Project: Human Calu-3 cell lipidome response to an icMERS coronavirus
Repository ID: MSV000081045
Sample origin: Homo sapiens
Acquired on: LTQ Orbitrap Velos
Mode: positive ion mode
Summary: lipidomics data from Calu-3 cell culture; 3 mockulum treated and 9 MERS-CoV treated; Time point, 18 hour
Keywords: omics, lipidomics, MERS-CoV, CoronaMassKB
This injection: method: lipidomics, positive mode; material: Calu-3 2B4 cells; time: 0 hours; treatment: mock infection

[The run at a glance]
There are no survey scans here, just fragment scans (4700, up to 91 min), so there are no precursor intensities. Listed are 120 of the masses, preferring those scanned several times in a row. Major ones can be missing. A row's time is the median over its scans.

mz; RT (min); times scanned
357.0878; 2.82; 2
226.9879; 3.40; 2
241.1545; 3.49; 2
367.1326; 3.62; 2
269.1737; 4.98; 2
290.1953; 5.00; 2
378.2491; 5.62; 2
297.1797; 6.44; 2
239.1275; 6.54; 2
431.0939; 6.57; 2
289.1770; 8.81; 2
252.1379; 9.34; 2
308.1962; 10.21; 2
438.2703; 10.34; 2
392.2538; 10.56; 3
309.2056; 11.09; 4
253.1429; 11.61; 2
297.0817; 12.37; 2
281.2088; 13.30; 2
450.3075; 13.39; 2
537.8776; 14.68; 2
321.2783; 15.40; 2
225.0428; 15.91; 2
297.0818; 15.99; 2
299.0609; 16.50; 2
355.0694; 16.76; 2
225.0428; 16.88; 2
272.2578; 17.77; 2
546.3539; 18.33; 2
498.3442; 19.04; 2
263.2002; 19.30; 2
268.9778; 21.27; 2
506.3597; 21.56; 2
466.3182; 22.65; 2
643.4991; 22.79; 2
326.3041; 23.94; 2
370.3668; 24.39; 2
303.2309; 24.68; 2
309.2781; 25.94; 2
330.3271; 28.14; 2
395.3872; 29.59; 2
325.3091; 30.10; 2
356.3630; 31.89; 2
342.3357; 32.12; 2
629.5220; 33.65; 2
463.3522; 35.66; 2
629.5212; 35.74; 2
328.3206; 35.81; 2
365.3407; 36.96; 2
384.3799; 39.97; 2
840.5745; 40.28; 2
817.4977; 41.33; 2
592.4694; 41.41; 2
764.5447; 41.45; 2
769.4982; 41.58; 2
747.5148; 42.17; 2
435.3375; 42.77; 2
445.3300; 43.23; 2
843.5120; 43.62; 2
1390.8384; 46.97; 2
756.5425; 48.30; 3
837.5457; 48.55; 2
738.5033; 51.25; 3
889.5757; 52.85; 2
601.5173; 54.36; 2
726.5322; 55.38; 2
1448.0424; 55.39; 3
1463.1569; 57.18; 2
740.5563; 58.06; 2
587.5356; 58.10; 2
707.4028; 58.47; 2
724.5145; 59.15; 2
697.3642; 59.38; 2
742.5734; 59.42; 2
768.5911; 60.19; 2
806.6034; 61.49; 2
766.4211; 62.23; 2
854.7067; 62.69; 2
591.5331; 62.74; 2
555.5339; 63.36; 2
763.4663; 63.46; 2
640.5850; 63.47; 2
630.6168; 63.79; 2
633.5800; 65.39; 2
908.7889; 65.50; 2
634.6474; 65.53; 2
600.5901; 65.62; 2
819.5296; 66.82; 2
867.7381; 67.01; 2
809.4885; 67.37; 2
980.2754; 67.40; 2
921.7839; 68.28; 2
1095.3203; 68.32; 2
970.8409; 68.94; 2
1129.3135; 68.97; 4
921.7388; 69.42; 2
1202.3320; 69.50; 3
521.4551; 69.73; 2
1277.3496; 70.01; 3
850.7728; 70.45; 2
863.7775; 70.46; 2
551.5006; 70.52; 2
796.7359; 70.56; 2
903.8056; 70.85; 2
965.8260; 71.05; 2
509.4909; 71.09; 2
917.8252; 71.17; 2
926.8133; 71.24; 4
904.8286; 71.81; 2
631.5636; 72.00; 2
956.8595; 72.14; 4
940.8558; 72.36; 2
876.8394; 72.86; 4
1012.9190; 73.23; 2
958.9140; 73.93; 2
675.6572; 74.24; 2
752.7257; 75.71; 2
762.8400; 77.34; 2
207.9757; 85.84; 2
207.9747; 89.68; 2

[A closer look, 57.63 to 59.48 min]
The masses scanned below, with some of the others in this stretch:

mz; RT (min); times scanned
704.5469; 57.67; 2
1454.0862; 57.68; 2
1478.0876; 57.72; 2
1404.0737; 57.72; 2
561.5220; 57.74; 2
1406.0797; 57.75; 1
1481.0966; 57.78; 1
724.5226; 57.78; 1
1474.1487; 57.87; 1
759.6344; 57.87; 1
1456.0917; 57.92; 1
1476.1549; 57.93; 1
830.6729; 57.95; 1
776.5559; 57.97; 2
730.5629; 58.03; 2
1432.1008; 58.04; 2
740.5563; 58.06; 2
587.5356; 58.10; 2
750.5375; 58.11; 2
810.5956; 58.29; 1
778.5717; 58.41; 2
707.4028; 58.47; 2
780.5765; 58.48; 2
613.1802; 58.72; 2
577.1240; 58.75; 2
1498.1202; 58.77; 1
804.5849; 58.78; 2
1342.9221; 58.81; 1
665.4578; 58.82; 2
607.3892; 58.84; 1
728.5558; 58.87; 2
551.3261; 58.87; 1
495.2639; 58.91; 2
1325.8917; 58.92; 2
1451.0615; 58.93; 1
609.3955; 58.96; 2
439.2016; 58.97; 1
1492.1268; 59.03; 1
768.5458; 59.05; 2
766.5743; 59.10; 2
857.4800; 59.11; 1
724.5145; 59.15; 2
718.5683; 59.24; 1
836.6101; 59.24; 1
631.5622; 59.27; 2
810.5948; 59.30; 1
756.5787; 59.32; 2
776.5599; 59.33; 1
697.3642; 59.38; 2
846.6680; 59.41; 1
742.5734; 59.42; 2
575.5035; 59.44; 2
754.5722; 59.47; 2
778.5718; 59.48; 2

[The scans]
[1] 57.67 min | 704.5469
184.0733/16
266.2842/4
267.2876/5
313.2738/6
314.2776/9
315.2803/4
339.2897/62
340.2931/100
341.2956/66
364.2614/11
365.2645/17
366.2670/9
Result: Tentative composition C39H77NO7P+. What was isolated is the M+2 isotope of that ion. Estimated probability 0.73.

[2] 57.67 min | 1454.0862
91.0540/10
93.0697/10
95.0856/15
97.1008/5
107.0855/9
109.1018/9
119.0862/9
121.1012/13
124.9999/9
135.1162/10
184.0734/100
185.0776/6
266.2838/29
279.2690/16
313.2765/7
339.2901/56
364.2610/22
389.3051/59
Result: Low-mass fragments fit 121.1012 C9H13+, 119.0862 C9H11+, 109.1018 C8H13+, 107.0855 C8H11+, 97.1008 C7H13+, 95.0856 C7H11+, 93.0697 C7H9+, 91.0540 C7H7+.

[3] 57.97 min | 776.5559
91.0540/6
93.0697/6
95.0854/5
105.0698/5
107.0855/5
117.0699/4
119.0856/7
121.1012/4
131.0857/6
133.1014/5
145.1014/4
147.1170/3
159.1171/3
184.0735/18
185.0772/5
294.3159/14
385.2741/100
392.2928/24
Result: Ion formula C45H79NO7P+; adduct and structure open. Estimated probability 1.00.
Assigned peaks:
91.0540 C7H7+
93.0697 C7H9+
95.0854 C7H11+
105.0698 C8H9+
107.0855 C8H11+
119.0856 C9H11+
121.1012 C9H13+
131.0857 C10H11+
133.1014 C10H13+
145.1014 C11H13+
184.0735 C5H15NO4P+
294.3159 C20H40N+
385.2741 C25H37O3+
392.2928 C20H43NO4P+

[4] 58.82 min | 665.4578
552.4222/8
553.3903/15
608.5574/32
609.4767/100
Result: Tentative composition C42H64O4P+. What was isolated is the M+2 isotope of that ion.

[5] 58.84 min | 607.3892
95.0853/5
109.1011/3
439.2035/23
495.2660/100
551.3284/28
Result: C38H56O4P+; most likely C38H55O4P as [M+H]+. No structure assigned. Estimated probability 0.80.
Assigned peaks:
95.0853 C7H11+
439.2035 C26H32O4P+ (loss of C12H24)
495.2660 C30H40O4P+ (loss of C8H16)
551.3284 C34H48O4P+ (loss of C4H8)
Ranked candidates for C38H55O4P [M+H]+:
15% CC(C)(C)c1ccc(OP(=O)(Oc2ccc(C(C)(C)C)cc2C(C)(C)C)Oc2ccc(C(C)(C)C)cc2C(C)(C)C)cc1 (in silico)
6% (2-tert-butylphenyl) bis(2,4-ditert-butylphenyl) phosphate, CC(C)(C)c1ccc(OP(=O)(Oc2ccccc2C(C)(C)C)Oc2ccc(C(C)(C)C)cc2C(C)(C)C)c(C(C)(C)C)c1
79% not listed

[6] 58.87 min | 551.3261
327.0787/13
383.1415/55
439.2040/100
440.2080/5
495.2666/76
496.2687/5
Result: [M+H]+ of C34H47O4P; best candidate, uncertain: bis(2,4-ditert-butylphenyl) phenyl phosphate, CC(C)(C)c1ccc(OP(=O)(Oc2ccccc2)Oc2ccc(C(C)(C)C)cc2C(C)(C)C)c(C(C)(C)C)c1. Estimated probability 0.55.
Assigned peaks:
327.0787 C18H16O4P+
383.1415 C22H24O4P+ (loss of C12H24)
439.2040 C26H32O4P+ (loss of C8H16)
495.2666 C30H40O4P+ (loss of C4H8)
Ranked candidates for C34H47O4P [M+H]+:
55% bis(2,4-ditert-butylphenyl) phenyl phosphate, CC(C)(C)c1ccc(OP(=O)(Oc2ccccc2)Oc2ccc(C(C)(C)C)cc2C(C)(C)C)c(C(C)(C)C)c1
45% not listed

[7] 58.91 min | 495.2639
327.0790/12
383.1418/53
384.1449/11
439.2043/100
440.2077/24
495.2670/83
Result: Ion formula C30H40O4P+; adduct and structure open. Estimated probability 1.00.
Assigned peaks:
327.0790 C18H16O4P+ (loss of C12H24)
383.1418 C22H24O4P+ (loss of C8H16)
439.2043 C26H32O4P+ (loss of C4H8)
495.2670 C30H40O4P+ (precursor)

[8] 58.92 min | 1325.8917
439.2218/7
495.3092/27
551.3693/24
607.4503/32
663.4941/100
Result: Tentative composition C84H127O8P2+. Another ion of the same compound would help confirm this. Much of the strong signal is not assigned to this ion.

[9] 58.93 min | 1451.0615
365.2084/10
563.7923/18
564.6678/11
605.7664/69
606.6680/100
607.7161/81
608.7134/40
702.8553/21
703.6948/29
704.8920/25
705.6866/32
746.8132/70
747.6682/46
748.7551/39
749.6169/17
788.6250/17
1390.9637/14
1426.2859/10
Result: Tentative composition C79H154NO17P2+. A better scan would help confirm this. Much of the strong signal is not assigned to this ion.

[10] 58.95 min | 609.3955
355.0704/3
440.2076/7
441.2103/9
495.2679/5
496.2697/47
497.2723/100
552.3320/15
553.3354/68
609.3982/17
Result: Tentative composition C38H56O4P+. What was isolated is the M+2 isotope of that ion.

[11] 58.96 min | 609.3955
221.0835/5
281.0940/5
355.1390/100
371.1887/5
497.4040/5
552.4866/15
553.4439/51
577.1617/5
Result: Tentative composition C38H56O4P+. What was isolated is the M+2 isotope of that ion.

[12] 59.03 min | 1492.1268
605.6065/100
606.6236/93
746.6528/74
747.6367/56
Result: Ion formula C82H161N2O16P2+; adduct and structure open. Another ion of the same compound would help confirm this. Much of the strong signal is not assigned to this ion.

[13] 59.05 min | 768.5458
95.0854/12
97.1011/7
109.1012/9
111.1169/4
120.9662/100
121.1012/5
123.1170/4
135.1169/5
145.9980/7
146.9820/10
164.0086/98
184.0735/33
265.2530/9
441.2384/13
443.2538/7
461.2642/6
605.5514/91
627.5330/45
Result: Ion formula C41H80NNaO8P+; adduct and structure open. Estimated probability 0.97. Class: Glycerophospholipids.
Assigned peaks:
95.0854 C7H11+
97.1011 C7H13+
109.1012 C8H13+
111.1169 C8H15+
121.1012 C9H13+
123.1170 C9H15+
135.1169 C10H15+
145.9980 C2H6NNaO3P+
146.9820 C2H5NaO4P+
164.0086 C2H8NNaO4P+
265.2530 C18H33O+
441.2384 C21H39NaO6P+
443.2538 C21H41NaO6P+
461.2642 C21H43NaO7P+
627.5330 C39H72NaO4+ (loss of C2H8NO4P)

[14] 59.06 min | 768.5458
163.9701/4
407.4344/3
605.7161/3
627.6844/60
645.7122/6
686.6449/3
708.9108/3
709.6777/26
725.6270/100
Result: Ion formula C41H80NNaO8P+; adduct and structure open. A better scan would help confirm this. Much of the strong signal is not assigned to this ion.

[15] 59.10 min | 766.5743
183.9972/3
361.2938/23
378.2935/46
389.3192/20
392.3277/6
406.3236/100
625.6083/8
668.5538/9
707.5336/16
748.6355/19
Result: Tentative composition C44H81NO7P+. A better scan would help confirm this. Estimated probability 0.61.
Assigned peaks:
392.3277 C21H47NO3P+

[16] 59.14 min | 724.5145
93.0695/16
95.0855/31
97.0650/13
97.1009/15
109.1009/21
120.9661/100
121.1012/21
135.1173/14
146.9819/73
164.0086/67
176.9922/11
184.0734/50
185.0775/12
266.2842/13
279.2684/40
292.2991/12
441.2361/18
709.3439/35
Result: Low-mass fragments fit 135.1173 C10H15+, 121.1012 C9H13+, 109.1009 C8H13+, 97.1009 C7H13+, 97.0650 C6H9O+, 95.0855 C7H11+, 93.0695 C7H9+.

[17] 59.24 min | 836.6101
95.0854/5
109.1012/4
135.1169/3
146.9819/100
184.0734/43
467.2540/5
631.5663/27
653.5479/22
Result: C46H88NNaO8P+; most likely C46H88NO8P as [M+Na]+. No structure assigned. Estimated probability 0.78. Class: Glycerophospholipids. A better scan would help confirm this.
Assigned peaks:
95.0854 C7H11+
109.1012 C8H13+
146.9819 C2H5NaO4P+
467.2540 C23H41NaO6P+

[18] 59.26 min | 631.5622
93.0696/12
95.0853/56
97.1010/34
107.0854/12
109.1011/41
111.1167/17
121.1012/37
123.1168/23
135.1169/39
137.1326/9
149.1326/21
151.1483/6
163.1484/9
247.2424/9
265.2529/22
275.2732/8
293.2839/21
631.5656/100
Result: Ion formula C41H75O4+; adduct and structure open. Estimated probability 0.99. Class: Glycerolipids.
Assigned peaks:
93.0696 C7H9+
95.0853 C7H11+
97.1010 C7H13+
107.0854 C8H11+
109.1011 C8H13+
111.1167 C8H15+
121.1012 C9H13+
123.1168 C9H15+
135.1169 C10H15+
137.1326 C10H17+
149.1326 C11H17+
151.1483 C11H19+
163.1484 C12H19+
247.2424 C18H31+
265.2529 C18H33O+
275.2732 C20H35+
293.2839 C20H37O+
631.5656 C41H75O4+ (precursor)

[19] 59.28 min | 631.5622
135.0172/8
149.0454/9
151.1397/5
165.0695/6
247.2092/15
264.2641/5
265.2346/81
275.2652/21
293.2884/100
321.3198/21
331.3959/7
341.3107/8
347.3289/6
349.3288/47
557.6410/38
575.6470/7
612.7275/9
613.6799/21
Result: Tentative composition C41H75O4+. A better scan would help confirm this.

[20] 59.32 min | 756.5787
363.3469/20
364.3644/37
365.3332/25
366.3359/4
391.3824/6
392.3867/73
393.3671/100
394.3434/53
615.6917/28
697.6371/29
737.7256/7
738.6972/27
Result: Tentative composition C43H81NO7P+. What was isolated is the M+2 isotope of that ion.

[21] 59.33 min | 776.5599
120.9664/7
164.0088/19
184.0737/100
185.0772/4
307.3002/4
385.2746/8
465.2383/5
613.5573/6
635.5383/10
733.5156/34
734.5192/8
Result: Tentative composition C45H79NO7P+. A better scan would help confirm this. Estimated probability 0.68.
Assigned peaks:
184.0737 C5H15NO4P+
385.2746 C25H37O3+
465.2383 C25H38O6P+
613.5573 C41H73O3+ (loss of C4H6NO4P)
733.5156 C43H74O7P+ (loss of C2H5N)

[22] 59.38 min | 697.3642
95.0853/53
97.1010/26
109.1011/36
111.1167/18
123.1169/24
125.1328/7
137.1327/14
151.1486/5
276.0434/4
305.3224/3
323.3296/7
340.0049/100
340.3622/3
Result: Low-mass fragments fit 151.1486 C11H19+, 137.1327 C10H17+, 125.1328 C9H17+, 123.1169 C9H15+, 111.1167 C8H15+, 109.1011 C8H13+, 97.1010 C7H13+, 95.0853 C7H11+.

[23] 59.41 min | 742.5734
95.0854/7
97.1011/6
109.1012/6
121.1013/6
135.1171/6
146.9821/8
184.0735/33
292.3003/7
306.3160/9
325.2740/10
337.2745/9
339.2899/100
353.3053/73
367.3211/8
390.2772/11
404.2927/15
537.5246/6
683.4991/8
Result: Tentative composition C42H81NO7P+.
Assigned peaks:
95.0854 C7H11+
97.1011 C7H13+
109.1012 C8H13+
121.1013 C9H13+
135.1171 C10H15+
184.0735 C5H15NO4P+
292.3003 C20H38N+
306.3160 C21H40N+
325.2740 C20H37O3+
337.2745 C21H37O3+
339.2899 C21H39O3+
353.3053 C22H41O3+
367.3211 C23H43O3+
390.2772 C20H41NO4P+
404.2927 C21H43NO4P+
537.5246 C35H69O3+
683.4991 C39H72O7P+ (loss of C3H9N)

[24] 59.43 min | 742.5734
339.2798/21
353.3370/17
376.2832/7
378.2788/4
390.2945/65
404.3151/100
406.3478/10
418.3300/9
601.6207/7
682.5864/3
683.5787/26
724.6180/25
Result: Tentative composition C42H81NO7P+. A better scan would help confirm this.

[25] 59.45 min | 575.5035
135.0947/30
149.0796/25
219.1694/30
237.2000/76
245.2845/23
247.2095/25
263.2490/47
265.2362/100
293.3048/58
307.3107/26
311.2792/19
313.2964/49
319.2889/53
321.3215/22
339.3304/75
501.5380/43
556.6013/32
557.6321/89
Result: Tentative composition C37H67O4+. A better scan would help confirm this. Much of the strong signal is not assigned to this ion.

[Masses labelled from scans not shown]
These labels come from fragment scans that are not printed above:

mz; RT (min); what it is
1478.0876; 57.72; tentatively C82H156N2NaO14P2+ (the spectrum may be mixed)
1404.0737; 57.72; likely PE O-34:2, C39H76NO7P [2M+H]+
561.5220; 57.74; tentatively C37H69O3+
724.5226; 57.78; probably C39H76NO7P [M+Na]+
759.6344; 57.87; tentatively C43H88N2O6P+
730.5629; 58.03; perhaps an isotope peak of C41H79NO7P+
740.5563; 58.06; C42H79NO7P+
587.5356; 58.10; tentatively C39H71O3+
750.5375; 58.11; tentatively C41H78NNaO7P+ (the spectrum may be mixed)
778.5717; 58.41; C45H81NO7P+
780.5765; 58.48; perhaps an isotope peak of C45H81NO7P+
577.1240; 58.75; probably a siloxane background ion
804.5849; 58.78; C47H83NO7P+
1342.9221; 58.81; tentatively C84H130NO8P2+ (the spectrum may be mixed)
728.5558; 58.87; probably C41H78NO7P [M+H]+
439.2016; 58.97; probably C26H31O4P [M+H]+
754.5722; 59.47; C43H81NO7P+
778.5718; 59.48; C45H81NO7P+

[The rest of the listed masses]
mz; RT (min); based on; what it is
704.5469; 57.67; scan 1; perhaps an isotope peak of C39H77NO7P+
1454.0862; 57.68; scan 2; no label
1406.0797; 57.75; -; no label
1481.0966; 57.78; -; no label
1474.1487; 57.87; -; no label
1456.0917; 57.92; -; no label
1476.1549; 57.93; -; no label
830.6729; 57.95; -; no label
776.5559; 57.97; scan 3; C45H79NO7P+
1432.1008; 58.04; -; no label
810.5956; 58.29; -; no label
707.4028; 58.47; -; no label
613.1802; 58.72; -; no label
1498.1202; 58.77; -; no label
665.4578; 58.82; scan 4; perhaps an isotope peak of C42H64O4P+
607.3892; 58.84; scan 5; probably C38H55O4P [M+H]+
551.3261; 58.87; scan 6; tentatively bis(2,4-ditert-butylphenyl) phenyl phosphate, C34H47O4P [M+H]+, usually a lab contaminant
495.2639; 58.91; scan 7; C30H40O4P+
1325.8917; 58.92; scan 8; tentatively C84H127O8P2+ (the spectrum may be mixed)
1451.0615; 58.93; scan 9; tentatively C79H154NO17P2+ (the spectrum may be mixed)
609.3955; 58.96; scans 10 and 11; perhaps an isotope peak of C38H56O4P+
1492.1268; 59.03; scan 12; probably C82H161N2O16P2+ (the spectrum may be mixed)
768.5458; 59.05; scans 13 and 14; C41H80NNaO8P+
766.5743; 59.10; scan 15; tentatively C44H81NO7P+
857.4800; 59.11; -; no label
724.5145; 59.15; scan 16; no label
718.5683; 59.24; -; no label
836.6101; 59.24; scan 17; probably C46H88NO8P [M+Na]+
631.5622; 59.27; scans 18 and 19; C41H75O4+
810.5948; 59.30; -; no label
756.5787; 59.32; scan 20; perhaps an isotope peak of C43H81NO7P+
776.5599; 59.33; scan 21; tentatively C45H79NO7P+
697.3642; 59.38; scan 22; no label
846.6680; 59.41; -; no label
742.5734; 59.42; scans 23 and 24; tentatively C42H81NO7P+
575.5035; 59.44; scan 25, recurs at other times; tentatively C37H67O4+ (the spectrum may be mixed) (perhaps background, or a peak's tail)